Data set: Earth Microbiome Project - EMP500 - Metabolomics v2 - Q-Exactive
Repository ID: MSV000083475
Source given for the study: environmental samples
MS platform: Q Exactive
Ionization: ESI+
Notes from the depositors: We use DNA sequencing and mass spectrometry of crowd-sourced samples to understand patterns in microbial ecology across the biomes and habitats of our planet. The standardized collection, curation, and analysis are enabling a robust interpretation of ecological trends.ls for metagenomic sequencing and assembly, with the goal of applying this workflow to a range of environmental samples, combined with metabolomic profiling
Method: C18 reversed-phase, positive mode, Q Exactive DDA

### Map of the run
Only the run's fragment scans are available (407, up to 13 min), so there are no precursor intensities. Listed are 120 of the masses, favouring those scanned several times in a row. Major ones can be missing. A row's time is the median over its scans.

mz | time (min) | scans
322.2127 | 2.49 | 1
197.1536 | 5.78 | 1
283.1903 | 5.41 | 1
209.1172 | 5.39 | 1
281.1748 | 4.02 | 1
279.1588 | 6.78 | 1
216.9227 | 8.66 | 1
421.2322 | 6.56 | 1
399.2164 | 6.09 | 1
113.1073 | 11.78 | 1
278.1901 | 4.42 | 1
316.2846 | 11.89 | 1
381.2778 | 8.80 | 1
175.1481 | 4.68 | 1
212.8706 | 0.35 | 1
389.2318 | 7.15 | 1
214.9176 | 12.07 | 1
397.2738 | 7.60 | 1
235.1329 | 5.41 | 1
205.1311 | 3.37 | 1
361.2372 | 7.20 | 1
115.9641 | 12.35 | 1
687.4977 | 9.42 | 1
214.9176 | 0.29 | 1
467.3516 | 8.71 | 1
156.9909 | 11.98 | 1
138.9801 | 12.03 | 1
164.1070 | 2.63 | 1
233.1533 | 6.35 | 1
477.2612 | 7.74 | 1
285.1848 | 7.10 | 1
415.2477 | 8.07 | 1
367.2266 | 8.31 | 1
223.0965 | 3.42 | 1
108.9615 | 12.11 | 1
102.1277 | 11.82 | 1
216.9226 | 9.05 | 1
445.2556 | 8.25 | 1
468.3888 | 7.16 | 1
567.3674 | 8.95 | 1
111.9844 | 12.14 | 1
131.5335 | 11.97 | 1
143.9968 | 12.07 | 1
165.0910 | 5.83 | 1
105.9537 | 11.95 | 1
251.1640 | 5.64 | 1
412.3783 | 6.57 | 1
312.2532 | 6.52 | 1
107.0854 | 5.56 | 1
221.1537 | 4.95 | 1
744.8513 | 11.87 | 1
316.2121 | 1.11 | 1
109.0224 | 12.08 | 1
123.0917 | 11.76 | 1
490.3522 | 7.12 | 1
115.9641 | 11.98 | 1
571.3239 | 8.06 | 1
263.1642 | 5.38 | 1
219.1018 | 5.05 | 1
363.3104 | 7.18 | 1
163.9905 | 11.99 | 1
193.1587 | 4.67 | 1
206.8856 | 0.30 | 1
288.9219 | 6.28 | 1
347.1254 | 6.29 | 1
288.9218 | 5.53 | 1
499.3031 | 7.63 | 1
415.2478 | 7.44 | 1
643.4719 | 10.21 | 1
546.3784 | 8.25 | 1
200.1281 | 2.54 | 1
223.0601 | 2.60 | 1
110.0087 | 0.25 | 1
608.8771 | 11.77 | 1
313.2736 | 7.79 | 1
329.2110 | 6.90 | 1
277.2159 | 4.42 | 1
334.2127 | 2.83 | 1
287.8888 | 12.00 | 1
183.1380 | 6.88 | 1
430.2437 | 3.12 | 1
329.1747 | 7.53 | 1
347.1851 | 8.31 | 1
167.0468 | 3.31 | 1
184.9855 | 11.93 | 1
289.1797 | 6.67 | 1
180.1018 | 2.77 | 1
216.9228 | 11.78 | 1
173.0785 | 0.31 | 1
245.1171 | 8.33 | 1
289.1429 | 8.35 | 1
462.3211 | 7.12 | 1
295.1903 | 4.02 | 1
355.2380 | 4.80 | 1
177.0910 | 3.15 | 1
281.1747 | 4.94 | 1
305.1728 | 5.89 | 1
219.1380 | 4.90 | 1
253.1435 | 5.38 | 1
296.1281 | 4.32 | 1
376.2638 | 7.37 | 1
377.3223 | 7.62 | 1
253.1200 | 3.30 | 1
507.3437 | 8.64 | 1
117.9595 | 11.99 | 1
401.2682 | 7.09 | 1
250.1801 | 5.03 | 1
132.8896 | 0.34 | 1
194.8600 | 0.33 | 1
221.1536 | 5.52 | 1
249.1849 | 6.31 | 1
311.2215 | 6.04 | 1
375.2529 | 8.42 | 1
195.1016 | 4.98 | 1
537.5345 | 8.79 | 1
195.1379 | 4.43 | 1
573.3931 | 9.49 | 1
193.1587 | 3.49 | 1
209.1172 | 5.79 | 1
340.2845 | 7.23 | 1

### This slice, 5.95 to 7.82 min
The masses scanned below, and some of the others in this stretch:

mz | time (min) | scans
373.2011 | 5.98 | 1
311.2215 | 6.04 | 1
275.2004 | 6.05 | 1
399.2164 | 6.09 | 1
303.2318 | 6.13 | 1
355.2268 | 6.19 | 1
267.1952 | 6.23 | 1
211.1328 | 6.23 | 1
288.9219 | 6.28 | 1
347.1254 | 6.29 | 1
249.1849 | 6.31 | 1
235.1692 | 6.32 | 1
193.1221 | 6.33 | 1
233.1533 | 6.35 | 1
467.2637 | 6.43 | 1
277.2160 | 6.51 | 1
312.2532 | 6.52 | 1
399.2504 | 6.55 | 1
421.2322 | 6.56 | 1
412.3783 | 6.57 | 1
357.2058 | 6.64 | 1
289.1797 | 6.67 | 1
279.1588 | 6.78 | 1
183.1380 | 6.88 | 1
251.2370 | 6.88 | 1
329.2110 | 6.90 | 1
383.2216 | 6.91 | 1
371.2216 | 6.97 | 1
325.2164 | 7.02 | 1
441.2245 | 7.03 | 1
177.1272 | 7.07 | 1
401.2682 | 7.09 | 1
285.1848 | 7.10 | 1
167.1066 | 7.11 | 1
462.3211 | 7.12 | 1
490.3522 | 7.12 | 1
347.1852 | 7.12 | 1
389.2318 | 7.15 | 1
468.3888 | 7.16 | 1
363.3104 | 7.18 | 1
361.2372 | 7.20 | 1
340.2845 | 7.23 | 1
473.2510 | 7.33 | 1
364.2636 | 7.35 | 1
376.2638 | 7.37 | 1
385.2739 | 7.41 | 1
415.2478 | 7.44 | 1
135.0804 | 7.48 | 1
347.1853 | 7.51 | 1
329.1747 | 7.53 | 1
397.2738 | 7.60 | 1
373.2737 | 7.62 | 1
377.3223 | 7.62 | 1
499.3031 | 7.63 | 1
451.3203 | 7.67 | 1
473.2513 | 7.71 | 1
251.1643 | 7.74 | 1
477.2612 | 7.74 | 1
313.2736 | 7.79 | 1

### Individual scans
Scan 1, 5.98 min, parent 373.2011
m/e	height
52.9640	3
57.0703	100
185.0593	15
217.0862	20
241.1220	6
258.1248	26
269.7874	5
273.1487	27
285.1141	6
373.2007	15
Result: Ion formula C22H29O5+; adduct and structure open. Likely class: Benzene and substituted derivatives.
Assigned peaks:
- 57.0703 C4H9+
- 185.0593 C12H9O2+ (loss of C10H20O3)
- 217.0862 C13H13O3+ (loss of C9H16O2)
- 241.1220 C16H17O2+ (loss of C6H12O3)
- 258.1248 C16H18O3+•
- 273.1487 C17H21O3+ (loss of C5H8O2)
- 373.2007 precursor

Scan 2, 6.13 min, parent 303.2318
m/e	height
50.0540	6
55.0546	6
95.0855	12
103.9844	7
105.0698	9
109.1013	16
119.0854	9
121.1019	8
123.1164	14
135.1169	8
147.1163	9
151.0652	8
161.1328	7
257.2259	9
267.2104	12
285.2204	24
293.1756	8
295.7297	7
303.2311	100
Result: Ion formula C20H31O2+; adduct and structure open. Likely class: Prenol lipids.
Assigned peaks:
- 55.0546 C4H7+
- 95.0855 C7H11+
- 105.0698 C8H9+ (loss of C12H22O2)
- 109.1013 C8H13+ (loss of C12H18O2)
- 119.0854 C9H11+ (loss of C11H20O2)
- 121.1019 C9H13+ (loss of C11H18O2)
- 123.1164 C9H15+ (loss of C11H16O2)
- 135.1169 C10H15+ (loss of C10H16O2)
- 147.1163 C11H15+ (loss of C9H16O2)
- 161.1328 C12H17+ (loss of C8H14O2)
- 257.2259 C19H29+ (loss of CH2O2)
- 267.2104 C20H27+ (loss of 2 H2O)
- 285.2204 C20H29O+ (loss of H2O)
- 303.2311 precursor

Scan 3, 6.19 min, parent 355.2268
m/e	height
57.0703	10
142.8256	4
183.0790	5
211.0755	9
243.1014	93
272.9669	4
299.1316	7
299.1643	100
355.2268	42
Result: Ion formula C23H31O3+; adduct and structure open.
Assigned peaks:
- 57.0703 C4H9+
- 211.0755 C14H11O2+ (loss of C9H20O)
- 243.1014 C15H15O3+ (loss of C8H16)
- 299.1643 C19H23O3+ (loss of C4H8)
- 355.2268 precursor

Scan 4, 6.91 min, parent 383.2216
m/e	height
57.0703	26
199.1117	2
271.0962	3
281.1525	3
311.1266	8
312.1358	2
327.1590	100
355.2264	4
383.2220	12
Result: Tentative composition C24H31O4+.
Assigned peaks:
- 57.0703 C4H9+
- 327.1590 C20H23O4+ (loss of C4H8)
- 383.2220 precursor

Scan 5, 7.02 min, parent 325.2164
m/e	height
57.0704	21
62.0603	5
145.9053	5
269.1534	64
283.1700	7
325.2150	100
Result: Ion formula C22H29O2+; adduct and structure open.
Assigned peaks:
- 57.0704 C4H9+
- 269.1534 C18H21O2+ (loss of C4H8)
- 283.1700 C19H23O2+ (loss of C3H6)
- 325.2150 precursor

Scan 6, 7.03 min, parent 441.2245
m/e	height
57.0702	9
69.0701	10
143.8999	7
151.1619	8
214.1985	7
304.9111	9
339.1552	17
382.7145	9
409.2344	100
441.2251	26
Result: Tentative composition C24H34NaO6+.

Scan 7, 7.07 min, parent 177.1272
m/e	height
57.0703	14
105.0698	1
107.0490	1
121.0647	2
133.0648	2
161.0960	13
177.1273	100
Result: Ion formula C12H17O+; adduct and structure open.
Assigned peaks:
- 57.0703 C4H9+ (loss of C8H8O)
- 105.0698 C8H9+ (loss of C4H8O)
- 107.0490 C7H7O+ (loss of C5H10)
- 121.0647 C8H9O+ (loss of C4H8)
- 133.0648 C9H9O+ (loss of C3H8)
- 161.0960 C11H13O+ (loss of CH4)
- 177.1273 precursor

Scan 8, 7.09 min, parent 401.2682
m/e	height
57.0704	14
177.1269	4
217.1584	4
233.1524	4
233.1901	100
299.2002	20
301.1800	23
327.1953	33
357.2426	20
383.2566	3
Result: C25H37O4+; most likely C25H36O4 as [M+H]+. No structure assigned.
Assigned peaks:
- 57.0704 C4H9+
- 177.1269 C12H17O+
- 233.1901 C16H25O+ (loss of C9H12O3)
- 299.2002 C20H27O2+ (loss of C5H10O2)
- 301.1800 C19H25O3+ (loss of C6H12O)
- 327.1953 C21H27O3+ (loss of C4H10O)
- 357.2426 C23H33O3+ (loss of C2H4O)

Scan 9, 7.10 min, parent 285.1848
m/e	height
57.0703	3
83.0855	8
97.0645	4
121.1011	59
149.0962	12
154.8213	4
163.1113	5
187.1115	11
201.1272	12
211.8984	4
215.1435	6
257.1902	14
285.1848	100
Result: Ion formula C19H25O2+; adduct and structure open.
Assigned peaks:
- 57.0703 C4H9+
- 83.0855 C6H11+
- 97.0645 C6H9O+ (loss of C13H16O)
- 121.1011 C9H13+ (loss of C10H12O2)
- 149.0962 C10H13O+ (loss of C9H12O)
- 163.1113 C11H15O+ (loss of C8H10O)
- 187.1115 C13H15O+ (loss of C6H10O)
- 201.1272 C14H17O+ (loss of C5H8O)
- 215.1435 C15H19O+ (loss of C4H6O)
- 257.1902 C18H25O+ (loss of CO)
- 285.1848 precursor

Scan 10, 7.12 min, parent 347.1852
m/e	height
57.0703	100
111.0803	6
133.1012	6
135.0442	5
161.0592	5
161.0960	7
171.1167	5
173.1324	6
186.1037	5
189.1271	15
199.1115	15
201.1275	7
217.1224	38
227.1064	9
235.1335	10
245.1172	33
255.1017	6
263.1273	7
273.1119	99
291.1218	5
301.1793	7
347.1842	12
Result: Ion formula C20H27O5+; adduct and structure open.
Assigned peaks:
- 57.0703 C4H9+
- 111.0803 C7H11O+
- 133.1012 C10H13+
- 135.0442 C8H7O2+
- 161.0592 C10H9O2+ (loss of C10H18O3)
- 161.0960 C11H13O+ (loss of C9H14O4)
- 171.1167 C13H15+ (loss of C7H12O5)
- 173.1324 C13H17+ (loss of C7H10O5)
- 189.1271 C13H17O+ (loss of C7H10O4)
- 199.1115 C14H15O+ (loss of C6H12O4)
- 201.1275 C14H17O+ (loss of C6H10O4)
- 217.1224 C14H17O2+ (loss of C6H10O3)
- 227.1064 C15H15O2+ (loss of C5H12O3)
- 235.1335 C14H19O3+ (loss of C6H8O2)
- 245.1172 C15H17O3+ (loss of C5H10O2)
- 263.1273 C15H19O4+ (loss of C5H8O)
- 273.1119 C16H17O4+ (loss of C4H10O)
- 291.1218 C16H19O5+ (loss of C4H8)
- 301.1793 C19H25O3+ (loss of CH2O2)
- 347.1842 precursor

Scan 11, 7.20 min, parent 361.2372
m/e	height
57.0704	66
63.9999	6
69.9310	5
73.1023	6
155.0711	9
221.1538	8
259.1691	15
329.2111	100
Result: C22H33O4+; most likely C22H32O4 as [M+H]+. No structure assigned.
Assigned peaks:
- 57.0704 C4H9+
- 155.0711 C8H11O3+
- 221.1538 C14H21O2+ (loss of C8H12O2)
- 259.1691 C17H23O2+ (loss of C5H10O2)
- 329.2111 C21H29O3+ (loss of CH4O)

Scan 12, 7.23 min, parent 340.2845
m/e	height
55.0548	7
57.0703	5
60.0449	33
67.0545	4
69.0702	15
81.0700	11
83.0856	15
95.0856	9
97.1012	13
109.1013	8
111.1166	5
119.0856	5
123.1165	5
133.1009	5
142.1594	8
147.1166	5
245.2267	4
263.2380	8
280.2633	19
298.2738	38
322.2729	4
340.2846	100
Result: Ion formula C20H38NO3+; adduct and structure open.
Assigned peaks:
- 55.0548 C4H7+
- 57.0703 C4H9+
- 60.0449 C2H6NO+
- 67.0545 C5H7+
- 69.0702 C5H9+
- 81.0700 C6H9+
- 83.0856 C6H11+
- 95.0856 C7H11+
- 97.1012 C7H13+
- 109.1013 C8H13+
- 111.1166 C8H15+
- 119.0856 C9H11+
- 123.1165 C9H15+
- 133.1009 C10H13+
- 142.1594 C9H20N+ (loss of C11H18O3)
- 147.1166 C11H15+
- 245.2267 C18H29+
- 280.2633 C18H34NO+ (loss of C2H4O2)
- 298.2738 C18H36NO2+ (loss of C2H2O)
- 322.2729 C20H36NO2+ (loss of H2O)
- 340.2846 precursor

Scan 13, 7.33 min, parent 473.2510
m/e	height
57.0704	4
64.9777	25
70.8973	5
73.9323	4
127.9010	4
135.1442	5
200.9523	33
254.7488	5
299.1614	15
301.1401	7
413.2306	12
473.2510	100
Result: Ion formula C25H38NaO7+; adduct and structure open. A better scan would help confirm this.

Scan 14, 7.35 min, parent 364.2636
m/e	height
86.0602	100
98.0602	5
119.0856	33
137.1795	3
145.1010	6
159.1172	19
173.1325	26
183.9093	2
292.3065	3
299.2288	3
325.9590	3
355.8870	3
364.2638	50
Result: Ion formula C25H34NO+; adduct and structure open.
Assigned peaks:
- 86.0602 C4H8NO+
- 98.0602 C5H8NO+
- 119.0856 C9H11+
- 145.1010 C11H13+
- 159.1172 C12H15+
- 173.1325 C13H17+ (loss of C12H17NO)
- 364.2638 precursor

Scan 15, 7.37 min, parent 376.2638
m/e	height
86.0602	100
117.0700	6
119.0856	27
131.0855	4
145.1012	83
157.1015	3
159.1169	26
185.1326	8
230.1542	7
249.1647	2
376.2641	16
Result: Tentative composition C26H34NO+.
Assigned peaks:
- 86.0602 C4H8NO+
- 117.0700 C9H9+
- 119.0856 C9H11+
- 145.1012 C11H13+
- 159.1169 C12H15+
- 185.1326 C14H17+ (loss of C12H17NO)
- 230.1542 C15H20NO+ (loss of C11H14)
- 376.2641 precursor

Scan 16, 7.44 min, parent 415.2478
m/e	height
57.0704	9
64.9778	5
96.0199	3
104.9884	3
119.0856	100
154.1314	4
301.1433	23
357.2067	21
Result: Tentative composition C25H35O5+. Another ion of the same compound would help confirm this.
Assigned peaks:
- 57.0704 C4H9+
- 119.0856 C9H11+
- 301.1433 C18H21O4+ (loss of C7H14O)
- 357.2067 C22H29O4+ (loss of C3H6O)

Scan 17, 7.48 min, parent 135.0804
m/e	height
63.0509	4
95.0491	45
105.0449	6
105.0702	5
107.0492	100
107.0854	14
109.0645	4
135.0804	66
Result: Ion formula C9H11O+; adduct and structure open. Likely class: Phenol ethers.
Assigned peaks:
- 95.0491 C6H7O+ (loss of C3H4)
- 105.0702 C8H9+ (loss of CH2O)
- 107.0492 C7H7O+ (loss of C2H4)
- 107.0854 C8H11+ (loss of CO)
- 109.0645 C7H9O+ (loss of C2H2)
- 135.0804 precursor

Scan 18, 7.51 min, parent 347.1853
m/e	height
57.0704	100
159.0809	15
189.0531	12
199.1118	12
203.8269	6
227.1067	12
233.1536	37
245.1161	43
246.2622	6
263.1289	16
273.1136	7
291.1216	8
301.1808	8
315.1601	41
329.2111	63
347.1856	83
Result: Ion formula C20H27O5+; adduct and structure open.
Assigned peaks:
- 57.0704 C4H9+
- 159.0809 C11H11O+ (loss of C9H16O4)
- 199.1118 C14H15O+ (loss of C6H12O4)
- 227.1067 C15H15O2+ (loss of C5H12O3)
- 233.1536 C15H21O2+ (loss of C5H6O3)
- 301.1808 C19H25O3+ (loss of CH2O2)
- 347.1856 precursor

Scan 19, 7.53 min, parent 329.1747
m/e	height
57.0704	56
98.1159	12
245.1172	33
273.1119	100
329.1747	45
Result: Ion formula C20H25O4+; adduct and structure open.
Ranked candidates for C20H24O4 [M+H]+:
- [6-(2-methylbutanoyloxy)naphthalen-2-yl] 2-methylbutanoate, CCC(C)C(=O)Oc1ccc2cc(OC(=O)C(C)CC)ccc2c1: 9%
- COc1cc(C=Cc2cc(O)c(O)c(C(C)(C)C)c2)cc(OC)c1: 5%
- other: 86%
Assigned peaks:
- 57.0704 C4H9+
- 245.1172 C15H17O3+ (loss of C5H8O)
- 273.1119 C16H17O4+ (loss of C4H8)
- 329.1747 precursor

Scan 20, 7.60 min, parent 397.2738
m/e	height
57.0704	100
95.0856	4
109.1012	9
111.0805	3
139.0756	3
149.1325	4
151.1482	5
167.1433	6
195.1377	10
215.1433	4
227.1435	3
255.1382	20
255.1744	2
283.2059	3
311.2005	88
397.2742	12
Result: Ion formula C26H37O3+; adduct and structure open.
Assigned peaks:
- 57.0704 C4H9+
- 95.0856 C7H11+
- 109.1012 C8H13+
- 149.1325 C11H17+
- 151.1482 C11H19+
- 167.1433 C11H19O+
- 195.1377 C12H19O2+
- 255.1382 C17H19O2+ (loss of C9H18O)
- 311.2005 C21H27O2+ (loss of C5H10O)
- 397.2742 precursor

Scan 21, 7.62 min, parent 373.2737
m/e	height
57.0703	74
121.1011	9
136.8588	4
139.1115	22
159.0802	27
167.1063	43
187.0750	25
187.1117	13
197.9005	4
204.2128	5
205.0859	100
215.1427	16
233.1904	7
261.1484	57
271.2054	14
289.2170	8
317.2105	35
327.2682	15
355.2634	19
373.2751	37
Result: Ion formula C24H37O3+; adduct and structure open. Likely class: Benzene and substituted derivatives.
Assigned peaks:
- 57.0703 C4H9+
- 121.1011 C9H13+
- 139.1115 C9H15O+
- 159.0802 C11H11O+
- 167.1063 C10H15O2+
- 187.0750 C12H11O2+ (loss of C12H26O)
- 187.1117 C13H15O+ (loss of C11H22O2)
- 205.0859 C12H13O3+ (loss of C12H24)
- 215.1427 C15H19O+ (loss of C9H18O2)
- 233.1904 C16H25O+ (loss of C8H12O2)
- 261.1484 C16H21O3+ (loss of C8H16)
- 271.2054 C19H27O+ (loss of C5H10O2)
- 289.2170 C19H29O2+ (loss of C5H8O)
- 317.2105 C20H29O3+ (loss of C4H8)
- 327.2682 C23H35O+ (loss of CH2O2)
- 355.2634 C24H35O2+ (loss of H2O)
- 373.2751 precursor

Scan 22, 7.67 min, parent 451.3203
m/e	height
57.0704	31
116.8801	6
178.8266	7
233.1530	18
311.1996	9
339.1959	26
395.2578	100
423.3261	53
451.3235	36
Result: Ion formula C30H43O3+; adduct and structure open.
Assigned peaks:
- 57.0704 C4H9+
- 233.1530 C15H21O2+
- 311.1996 C21H27O2+ (loss of C9H16O)
- 339.1959 C22H27O3+ (loss of C8H16)
- 395.2578 C26H35O3+ (loss of C4H8)
- 423.3261 C29H43O2+ (loss of CO)
- 451.3235 precursor

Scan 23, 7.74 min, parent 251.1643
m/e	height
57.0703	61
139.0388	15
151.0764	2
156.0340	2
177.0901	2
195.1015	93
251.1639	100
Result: C15H23O3+; most likely C15H22O3 as [M+H]+. No structure assigned. Likely class: Benzene and substituted derivatives.
Assigned peaks:
- 57.0703 C4H9+ (loss of C11H14O3)
- 139.0388 C7H7O3+ (loss of C8H16)
- 195.1015 C11H15O3+ (loss of C4H8)
- 251.1639 precursor

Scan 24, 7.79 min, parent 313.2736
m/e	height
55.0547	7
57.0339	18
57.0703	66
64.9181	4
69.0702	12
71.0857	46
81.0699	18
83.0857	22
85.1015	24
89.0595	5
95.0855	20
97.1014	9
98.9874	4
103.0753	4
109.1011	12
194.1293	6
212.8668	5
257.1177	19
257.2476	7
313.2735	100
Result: Ion formula C19H37O3+; adduct and structure open. Likely class: Glycerolipids.
Assigned peaks:
- 55.0547 C4H7+
- 57.0339 C3H5O+
- 57.0703 C4H9+
- 69.0702 C5H9+
- 71.0857 C5H11+
- 81.0699 C6H9+
- 83.0857 C6H11+
- 85.1015 C6H13+
- 95.0855 C7H11+
- 97.1014 C7H13+
- 103.0753 C5H11O2+
- 109.1011 C8H13+
- 257.2476 C16H33O2+ (loss of C3H4O)
- 313.2735 precursor

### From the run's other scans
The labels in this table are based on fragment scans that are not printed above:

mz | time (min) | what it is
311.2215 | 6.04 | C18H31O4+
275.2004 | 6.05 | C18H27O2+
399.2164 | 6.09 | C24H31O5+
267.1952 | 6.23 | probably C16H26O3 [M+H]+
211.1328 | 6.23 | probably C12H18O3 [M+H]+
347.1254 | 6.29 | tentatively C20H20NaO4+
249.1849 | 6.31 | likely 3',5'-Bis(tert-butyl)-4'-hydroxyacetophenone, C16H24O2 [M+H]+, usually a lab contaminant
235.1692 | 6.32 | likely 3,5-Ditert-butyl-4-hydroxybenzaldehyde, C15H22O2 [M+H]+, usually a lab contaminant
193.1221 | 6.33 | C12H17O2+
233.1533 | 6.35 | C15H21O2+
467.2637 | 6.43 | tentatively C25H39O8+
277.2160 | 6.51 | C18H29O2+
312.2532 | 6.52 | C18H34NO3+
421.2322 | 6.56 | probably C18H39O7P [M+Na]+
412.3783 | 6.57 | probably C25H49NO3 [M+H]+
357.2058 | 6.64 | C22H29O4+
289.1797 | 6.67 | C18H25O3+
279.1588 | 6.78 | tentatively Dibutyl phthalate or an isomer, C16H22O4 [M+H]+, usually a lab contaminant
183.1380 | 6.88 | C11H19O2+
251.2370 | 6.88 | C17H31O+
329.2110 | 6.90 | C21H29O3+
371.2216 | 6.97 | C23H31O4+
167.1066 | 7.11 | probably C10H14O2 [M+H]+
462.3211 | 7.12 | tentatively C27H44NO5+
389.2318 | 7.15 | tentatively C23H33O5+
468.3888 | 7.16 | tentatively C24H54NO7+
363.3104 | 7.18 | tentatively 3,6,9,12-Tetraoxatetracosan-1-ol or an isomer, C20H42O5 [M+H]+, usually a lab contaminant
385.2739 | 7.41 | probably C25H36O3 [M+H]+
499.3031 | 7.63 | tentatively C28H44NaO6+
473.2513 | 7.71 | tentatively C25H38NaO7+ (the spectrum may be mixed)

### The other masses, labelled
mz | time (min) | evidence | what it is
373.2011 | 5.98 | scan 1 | C22H29O5+
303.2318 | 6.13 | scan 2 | C20H31O2+
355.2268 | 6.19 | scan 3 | C23H31O3+
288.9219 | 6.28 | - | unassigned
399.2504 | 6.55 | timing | probably [M+H]+ of the molecule that gives 421.2322 (C18H39O7P)
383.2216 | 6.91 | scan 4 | tentatively C24H31O4+
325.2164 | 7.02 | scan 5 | C22H29O2+
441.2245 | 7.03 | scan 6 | tentatively C24H34NaO6+
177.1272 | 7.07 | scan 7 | C12H17O+
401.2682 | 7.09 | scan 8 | probably C25H36O4 [M+H]+
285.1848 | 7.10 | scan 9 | C19H25O2+
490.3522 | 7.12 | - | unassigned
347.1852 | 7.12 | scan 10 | C20H27O5+
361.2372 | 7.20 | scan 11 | probably C22H32O4 [M+H]+
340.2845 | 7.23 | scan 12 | C20H38NO3+
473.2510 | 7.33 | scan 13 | probably C25H38NaO7+
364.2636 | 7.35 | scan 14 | C25H34NO+
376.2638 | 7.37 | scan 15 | tentatively C26H34NO+
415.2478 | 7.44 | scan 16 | tentatively C25H35O5+
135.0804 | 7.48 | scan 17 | C9H11O+
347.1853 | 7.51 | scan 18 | C20H27O5+
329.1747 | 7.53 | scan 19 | C20H25O4+
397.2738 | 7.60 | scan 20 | C26H37O3+
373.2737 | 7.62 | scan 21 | C24H37O3+
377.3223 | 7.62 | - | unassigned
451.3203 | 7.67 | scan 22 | C30H43O3+
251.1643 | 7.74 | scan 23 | probably C15H22O3 [M+H]+
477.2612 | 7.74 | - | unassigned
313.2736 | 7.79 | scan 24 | C19H37O3+

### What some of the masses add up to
- At 6.56 min, 2 masses probably come from one molecule, C18H39O7P: 421.2322 [M+Na]+ and 399.2504 [M+H]+.